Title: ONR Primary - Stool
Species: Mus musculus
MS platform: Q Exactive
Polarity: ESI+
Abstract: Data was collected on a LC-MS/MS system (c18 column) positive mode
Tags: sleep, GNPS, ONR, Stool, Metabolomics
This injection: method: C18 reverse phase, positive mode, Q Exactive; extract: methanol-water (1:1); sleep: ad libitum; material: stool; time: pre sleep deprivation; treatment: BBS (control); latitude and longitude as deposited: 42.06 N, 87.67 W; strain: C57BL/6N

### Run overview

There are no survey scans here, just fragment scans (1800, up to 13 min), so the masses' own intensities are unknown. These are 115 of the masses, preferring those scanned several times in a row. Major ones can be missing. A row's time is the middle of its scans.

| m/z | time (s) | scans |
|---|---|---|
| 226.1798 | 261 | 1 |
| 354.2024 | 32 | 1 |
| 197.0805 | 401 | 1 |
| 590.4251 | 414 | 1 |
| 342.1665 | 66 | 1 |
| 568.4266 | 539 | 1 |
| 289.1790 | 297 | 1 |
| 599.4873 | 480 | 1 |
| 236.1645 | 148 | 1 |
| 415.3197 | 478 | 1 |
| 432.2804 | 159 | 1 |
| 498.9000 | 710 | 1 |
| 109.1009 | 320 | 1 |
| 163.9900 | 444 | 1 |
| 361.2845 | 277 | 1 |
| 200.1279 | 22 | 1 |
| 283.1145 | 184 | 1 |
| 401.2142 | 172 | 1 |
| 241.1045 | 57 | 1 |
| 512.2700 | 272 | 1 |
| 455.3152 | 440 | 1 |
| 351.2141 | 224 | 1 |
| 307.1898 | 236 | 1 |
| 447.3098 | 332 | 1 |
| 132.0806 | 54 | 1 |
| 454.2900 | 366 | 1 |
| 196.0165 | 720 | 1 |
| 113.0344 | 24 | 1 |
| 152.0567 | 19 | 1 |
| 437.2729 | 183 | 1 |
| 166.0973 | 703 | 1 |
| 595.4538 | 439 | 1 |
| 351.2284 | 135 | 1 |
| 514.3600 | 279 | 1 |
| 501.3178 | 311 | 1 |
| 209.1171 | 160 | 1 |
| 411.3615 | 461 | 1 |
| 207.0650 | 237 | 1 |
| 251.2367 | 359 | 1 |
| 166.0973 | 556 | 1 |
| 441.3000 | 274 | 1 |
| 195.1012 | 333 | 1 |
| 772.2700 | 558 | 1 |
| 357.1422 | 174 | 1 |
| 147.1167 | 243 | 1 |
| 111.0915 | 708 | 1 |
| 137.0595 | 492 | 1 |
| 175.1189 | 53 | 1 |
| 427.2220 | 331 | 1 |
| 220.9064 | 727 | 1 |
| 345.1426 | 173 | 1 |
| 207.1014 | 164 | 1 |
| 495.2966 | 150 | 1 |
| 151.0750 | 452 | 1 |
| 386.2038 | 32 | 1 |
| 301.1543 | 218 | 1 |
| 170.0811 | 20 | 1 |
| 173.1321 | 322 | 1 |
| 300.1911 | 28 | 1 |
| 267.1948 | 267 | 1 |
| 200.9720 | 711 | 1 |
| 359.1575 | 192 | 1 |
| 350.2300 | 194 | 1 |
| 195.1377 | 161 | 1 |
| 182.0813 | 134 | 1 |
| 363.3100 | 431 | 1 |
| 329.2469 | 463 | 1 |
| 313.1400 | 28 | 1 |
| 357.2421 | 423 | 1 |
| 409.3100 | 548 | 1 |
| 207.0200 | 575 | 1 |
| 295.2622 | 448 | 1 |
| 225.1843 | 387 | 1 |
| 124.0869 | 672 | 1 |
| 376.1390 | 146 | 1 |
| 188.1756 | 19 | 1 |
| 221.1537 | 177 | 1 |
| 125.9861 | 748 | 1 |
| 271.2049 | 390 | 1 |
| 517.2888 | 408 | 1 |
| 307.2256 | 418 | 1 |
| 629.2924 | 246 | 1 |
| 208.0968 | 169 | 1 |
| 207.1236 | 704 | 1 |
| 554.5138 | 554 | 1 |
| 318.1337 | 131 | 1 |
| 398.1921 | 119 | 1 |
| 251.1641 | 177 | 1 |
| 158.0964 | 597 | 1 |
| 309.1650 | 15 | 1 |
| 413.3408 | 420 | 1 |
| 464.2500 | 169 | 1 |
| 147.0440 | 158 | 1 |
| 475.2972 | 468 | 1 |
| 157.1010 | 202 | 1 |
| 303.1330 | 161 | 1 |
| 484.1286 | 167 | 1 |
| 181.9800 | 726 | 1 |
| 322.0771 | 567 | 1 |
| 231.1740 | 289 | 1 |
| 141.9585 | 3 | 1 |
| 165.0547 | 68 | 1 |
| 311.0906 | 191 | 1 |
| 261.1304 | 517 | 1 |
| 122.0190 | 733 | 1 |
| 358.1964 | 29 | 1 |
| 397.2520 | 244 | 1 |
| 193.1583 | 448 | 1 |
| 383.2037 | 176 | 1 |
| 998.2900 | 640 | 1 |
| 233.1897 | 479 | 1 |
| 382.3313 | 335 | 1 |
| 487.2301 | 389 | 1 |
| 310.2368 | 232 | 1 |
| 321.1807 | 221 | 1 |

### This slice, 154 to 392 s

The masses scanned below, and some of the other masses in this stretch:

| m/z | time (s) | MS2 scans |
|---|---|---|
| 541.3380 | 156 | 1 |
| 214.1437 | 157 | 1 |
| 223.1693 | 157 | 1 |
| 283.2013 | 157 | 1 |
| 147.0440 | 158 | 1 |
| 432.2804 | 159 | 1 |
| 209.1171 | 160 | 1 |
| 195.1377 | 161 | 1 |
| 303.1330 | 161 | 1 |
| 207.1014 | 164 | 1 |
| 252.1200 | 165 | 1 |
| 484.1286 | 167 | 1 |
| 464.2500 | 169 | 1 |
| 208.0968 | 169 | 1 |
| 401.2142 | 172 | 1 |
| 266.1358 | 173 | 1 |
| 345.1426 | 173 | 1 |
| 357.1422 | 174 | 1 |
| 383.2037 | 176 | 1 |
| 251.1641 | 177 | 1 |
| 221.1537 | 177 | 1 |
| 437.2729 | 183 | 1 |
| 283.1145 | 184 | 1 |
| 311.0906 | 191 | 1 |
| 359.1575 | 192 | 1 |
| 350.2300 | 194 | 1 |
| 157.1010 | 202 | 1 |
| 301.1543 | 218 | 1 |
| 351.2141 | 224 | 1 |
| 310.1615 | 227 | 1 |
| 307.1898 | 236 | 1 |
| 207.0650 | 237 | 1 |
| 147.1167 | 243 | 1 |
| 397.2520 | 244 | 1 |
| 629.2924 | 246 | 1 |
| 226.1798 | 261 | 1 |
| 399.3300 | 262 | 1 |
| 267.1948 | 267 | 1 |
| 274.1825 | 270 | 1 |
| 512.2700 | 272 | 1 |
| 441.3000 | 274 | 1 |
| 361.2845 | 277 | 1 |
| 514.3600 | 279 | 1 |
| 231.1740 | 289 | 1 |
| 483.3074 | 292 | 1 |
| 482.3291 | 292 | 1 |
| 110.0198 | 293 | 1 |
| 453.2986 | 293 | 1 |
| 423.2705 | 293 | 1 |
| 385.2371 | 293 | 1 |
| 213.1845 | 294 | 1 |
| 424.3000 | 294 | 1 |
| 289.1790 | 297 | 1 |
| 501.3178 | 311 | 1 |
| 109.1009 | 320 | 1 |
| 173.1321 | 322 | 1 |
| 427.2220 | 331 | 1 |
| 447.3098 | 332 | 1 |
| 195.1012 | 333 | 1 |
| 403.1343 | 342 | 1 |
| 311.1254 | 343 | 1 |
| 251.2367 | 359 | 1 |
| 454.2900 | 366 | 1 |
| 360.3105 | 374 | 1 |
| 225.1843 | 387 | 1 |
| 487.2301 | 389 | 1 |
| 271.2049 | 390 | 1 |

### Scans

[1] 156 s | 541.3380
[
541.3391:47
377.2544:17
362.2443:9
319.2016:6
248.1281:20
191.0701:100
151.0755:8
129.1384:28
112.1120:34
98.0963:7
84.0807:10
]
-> C30H45N4O5+; most likely C30H44N4O5 as [M+H]+. No structure assigned.

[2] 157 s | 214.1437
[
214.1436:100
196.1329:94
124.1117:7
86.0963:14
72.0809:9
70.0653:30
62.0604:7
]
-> Composition C11H20NO3+; not identified further.

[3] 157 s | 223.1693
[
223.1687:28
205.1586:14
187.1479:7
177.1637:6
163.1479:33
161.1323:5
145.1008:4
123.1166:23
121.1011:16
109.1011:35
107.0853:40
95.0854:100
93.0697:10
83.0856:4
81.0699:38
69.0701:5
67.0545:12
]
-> Composition C14H23O2+; not identified further.

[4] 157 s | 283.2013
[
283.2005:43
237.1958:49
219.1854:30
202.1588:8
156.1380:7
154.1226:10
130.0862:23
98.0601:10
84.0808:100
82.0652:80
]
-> Composition C15H27N2O3+; not identified further. Class: Carboxylic acids and derivatives.

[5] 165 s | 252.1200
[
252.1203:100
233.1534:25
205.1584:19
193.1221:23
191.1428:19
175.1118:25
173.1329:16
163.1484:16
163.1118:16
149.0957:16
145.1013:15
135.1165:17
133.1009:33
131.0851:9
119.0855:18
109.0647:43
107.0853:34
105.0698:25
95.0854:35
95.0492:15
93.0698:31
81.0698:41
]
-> C11H19NNaO4+; most likely C11H19NO4 as [M+Na]+. No structure assigned. Class: Carboxylic acids and derivatives. This ion alone may not settle the call.

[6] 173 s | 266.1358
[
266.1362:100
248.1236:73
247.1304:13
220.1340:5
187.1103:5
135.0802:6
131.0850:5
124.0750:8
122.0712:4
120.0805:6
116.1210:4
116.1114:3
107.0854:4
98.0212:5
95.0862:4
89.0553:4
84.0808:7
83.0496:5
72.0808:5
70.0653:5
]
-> Composition C12H21NNaO4+; not identified further. This scan alone may not settle the call.

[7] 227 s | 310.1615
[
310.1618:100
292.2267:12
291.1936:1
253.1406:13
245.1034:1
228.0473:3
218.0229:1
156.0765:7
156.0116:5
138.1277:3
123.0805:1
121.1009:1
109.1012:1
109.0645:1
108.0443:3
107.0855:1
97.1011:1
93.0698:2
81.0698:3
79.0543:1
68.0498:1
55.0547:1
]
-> Fragments with one fitting formula: 138.1277 C9H16N+, 108.0443 C6H6NO+, 107.0855 C8H11+, 93.0698 C7H9+, 81.0698 C6H9+.

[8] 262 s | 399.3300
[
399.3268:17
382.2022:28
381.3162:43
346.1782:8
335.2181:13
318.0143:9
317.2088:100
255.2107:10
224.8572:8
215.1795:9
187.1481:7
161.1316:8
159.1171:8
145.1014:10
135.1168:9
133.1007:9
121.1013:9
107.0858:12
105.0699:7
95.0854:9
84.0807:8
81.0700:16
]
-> Fragments with one fitting formula: 145.1014 C11H13+, 133.1007 C10H13+, 121.1013 C9H13+, 107.0858 C8H11+, 81.0700 C6H9+.

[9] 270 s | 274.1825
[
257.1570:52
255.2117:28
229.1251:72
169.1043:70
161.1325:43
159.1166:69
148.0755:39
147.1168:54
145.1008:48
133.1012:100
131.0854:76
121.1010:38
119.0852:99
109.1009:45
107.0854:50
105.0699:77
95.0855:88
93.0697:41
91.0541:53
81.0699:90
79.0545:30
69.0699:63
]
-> Tentative composition C14H28NO2S+. This scan alone may not settle the call.

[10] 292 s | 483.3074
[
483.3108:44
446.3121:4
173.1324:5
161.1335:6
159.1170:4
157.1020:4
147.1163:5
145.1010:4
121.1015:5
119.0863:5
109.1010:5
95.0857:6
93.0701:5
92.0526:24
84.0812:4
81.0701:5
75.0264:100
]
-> Tentative composition C30H43O5+. This scan alone may not settle the call. Much of the strong signal is not assigned to this ion.

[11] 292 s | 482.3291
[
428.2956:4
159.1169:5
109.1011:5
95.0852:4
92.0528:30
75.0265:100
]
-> [M+H]+ of C27H47NO4S; a weak lead is CSCCNC(=O)CCC(C)C1CCC2C3C(O)C(O)C4CC(O)CCC4(C)C3CCC12C or something close to it. Class: Steroids and steroid derivatives.
Structure candidates for C27H47NO4S [M+H]+, most likely first: CSCCNC(=O)CCC(C)C1CCC2C3C(O)C(O)C4CC(O)CCC4(C)C3CCC12C (0.41); CSCCNC(=O)CCC(C)C1CCC2C3C(O)CC4CC(O)CCC4(C)C3CC(O)C12C (0.23); not listed (0.36)

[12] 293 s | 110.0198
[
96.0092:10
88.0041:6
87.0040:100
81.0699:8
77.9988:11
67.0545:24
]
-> Not annotated.

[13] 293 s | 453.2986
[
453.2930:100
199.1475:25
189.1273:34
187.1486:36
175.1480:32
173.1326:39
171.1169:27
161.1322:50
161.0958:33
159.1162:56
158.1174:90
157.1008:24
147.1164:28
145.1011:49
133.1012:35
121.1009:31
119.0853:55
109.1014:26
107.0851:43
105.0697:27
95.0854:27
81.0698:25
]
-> Fragments with one fitting formula: 161.1322 C12H17+, 159.1162 C12H15+, 158.1174 C8H16NO2+, 145.1011 C11H13+, 119.0853 C9H11+.

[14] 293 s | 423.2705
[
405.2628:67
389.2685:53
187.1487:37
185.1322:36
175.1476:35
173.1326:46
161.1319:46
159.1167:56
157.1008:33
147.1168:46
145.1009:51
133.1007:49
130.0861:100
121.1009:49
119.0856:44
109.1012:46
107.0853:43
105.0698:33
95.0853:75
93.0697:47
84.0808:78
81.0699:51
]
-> Tentative formulas, best first: C19H39N2O8+ 0.26. Fragments with one fitting formula: 159.1167 C12H15+, 130.0861 C6H12NO2+, 95.0853 C7H11+, 84.0808 C5H10N+, 81.0699 C6H9+.

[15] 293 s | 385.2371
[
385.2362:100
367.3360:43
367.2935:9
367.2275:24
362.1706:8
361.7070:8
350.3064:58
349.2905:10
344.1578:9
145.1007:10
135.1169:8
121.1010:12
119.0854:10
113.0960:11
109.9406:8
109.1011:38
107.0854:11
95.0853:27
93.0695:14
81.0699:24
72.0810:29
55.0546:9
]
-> Tentative composition C24H33O4+.

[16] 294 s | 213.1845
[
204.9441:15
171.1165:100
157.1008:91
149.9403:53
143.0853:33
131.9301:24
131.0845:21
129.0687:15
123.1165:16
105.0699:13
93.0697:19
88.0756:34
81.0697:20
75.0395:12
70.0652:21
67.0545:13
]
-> Fragments with one fitting formula: 123.1165 C9H15+, 81.0697 C6H9+, 67.0545 C5H7+.

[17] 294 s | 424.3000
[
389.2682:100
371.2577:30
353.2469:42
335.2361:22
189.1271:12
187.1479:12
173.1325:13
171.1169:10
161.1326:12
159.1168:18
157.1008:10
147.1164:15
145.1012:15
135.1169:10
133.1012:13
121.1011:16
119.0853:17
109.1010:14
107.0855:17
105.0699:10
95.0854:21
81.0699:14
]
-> Fragments with one fitting formula: 159.1168 C12H15+, 121.1011 C9H13+, 119.0853 C9H11+, 107.0855 C8H11+, 95.0854 C7H11+.

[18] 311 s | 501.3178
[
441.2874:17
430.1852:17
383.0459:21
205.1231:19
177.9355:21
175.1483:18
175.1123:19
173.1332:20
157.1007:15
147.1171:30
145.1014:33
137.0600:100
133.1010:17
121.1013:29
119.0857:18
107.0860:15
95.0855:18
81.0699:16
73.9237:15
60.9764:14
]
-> Fragments with one fitting formula: 147.1171 C11H15+, 145.1014 C11H13+, 137.0600 C8H9O2+, 121.1013 C9H13+, 119.0857 C9H11+.

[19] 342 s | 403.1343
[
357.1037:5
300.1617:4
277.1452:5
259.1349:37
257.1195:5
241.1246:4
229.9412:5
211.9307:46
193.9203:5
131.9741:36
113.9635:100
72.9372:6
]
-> Probably not a sample metabolite as such: iron adduct ion, FeC16H31N2O4S+.

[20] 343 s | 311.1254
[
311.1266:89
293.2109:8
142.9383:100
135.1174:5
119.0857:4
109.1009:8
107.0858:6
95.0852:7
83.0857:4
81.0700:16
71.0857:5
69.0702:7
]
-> Fragments with one fitting formula: 109.1009 C8H13+, 107.0858 C8H11+, 95.0852 C7H11+, 81.0700 C6H9+, 69.0702 C5H9+.

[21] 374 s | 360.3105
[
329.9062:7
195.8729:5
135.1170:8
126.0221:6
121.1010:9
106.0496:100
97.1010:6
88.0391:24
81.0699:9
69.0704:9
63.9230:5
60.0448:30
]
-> Tentative composition C20H42NO4+. This scan alone may not settle the call.

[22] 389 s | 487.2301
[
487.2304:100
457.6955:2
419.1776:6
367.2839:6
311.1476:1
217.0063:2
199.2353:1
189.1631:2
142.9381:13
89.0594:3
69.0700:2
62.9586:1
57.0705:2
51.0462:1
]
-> Fragments with one fitting formula: 89.0594 C4H9O2+, 69.0700 C5H9+, 57.0705 C4H9+.

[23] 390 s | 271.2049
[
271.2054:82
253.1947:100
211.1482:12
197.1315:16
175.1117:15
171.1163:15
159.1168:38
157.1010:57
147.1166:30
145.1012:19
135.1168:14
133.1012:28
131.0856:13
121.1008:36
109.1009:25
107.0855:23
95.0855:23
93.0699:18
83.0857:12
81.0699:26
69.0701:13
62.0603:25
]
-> Composition C19H27O+; not identified further. Class: Steroids and steroid derivatives.

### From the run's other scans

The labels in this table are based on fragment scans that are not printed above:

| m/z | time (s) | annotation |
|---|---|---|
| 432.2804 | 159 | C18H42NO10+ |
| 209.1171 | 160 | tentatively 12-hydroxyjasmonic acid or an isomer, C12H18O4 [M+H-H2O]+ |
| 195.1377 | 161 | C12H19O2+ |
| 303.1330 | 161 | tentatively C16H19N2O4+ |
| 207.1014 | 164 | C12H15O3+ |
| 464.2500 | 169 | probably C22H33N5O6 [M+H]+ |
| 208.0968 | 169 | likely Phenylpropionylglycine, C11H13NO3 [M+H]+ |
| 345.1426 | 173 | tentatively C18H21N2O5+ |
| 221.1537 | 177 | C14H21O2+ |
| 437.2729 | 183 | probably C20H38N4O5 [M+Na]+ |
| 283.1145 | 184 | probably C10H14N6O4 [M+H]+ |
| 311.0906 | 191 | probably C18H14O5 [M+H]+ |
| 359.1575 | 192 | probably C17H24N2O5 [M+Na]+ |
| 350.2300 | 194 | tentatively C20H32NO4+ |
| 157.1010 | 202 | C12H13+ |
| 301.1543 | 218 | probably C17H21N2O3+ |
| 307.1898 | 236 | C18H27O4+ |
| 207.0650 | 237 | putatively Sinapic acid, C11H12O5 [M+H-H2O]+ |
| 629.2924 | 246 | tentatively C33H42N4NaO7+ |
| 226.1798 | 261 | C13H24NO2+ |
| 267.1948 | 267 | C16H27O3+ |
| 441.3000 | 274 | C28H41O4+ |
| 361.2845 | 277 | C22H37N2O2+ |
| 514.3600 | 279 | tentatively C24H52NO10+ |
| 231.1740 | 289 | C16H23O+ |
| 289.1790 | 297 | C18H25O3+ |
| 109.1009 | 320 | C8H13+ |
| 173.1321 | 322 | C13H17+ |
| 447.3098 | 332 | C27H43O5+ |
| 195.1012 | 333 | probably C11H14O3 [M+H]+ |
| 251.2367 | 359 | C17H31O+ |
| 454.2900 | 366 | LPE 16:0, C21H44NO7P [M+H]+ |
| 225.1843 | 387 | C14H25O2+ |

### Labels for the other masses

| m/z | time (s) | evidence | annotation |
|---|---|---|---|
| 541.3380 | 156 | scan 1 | probably C30H44N4O5 [M+H]+ |
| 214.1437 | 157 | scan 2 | C11H20NO3+ |
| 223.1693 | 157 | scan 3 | C14H23O2+ |
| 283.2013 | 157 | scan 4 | C15H27N2O3+ |
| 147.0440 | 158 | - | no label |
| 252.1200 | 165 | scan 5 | probably C11H19NO4 [M+Na]+ |
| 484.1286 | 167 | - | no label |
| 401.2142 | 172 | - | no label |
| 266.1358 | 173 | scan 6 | probably C12H21NNaO4+ |
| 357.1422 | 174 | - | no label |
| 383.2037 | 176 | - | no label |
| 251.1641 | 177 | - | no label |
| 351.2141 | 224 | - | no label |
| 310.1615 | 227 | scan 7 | no label |
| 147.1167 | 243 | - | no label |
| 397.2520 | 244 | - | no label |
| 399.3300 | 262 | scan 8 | no label |
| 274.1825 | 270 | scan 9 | tentatively C14H28NO2S+ |
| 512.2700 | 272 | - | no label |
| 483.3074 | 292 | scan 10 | tentatively C30H43O5+ (the spectrum may be mixed) |
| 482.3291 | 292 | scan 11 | tentatively CSCCNC(=O)CCC(C)C1CCC2C3C(O)C(O)C4CC(O)CCC4(C)C3CCC12C or an isomer, C27H47NO4S [M+H]+ |
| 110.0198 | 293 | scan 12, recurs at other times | no label (perhaps background, or a peak's tail) |
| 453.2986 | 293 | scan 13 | no label |
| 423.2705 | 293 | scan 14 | no label |
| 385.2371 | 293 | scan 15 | tentatively C24H33O4+ |
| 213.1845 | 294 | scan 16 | no label |
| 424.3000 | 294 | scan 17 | no label |
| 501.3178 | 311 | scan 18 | no label |
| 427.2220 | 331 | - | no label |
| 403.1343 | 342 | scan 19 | probably an iron adduct ion |
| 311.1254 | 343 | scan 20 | no label |
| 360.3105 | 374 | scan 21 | tentatively C20H42NO4+ |
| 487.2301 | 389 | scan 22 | no label |
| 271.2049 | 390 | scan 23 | C19H27O+ |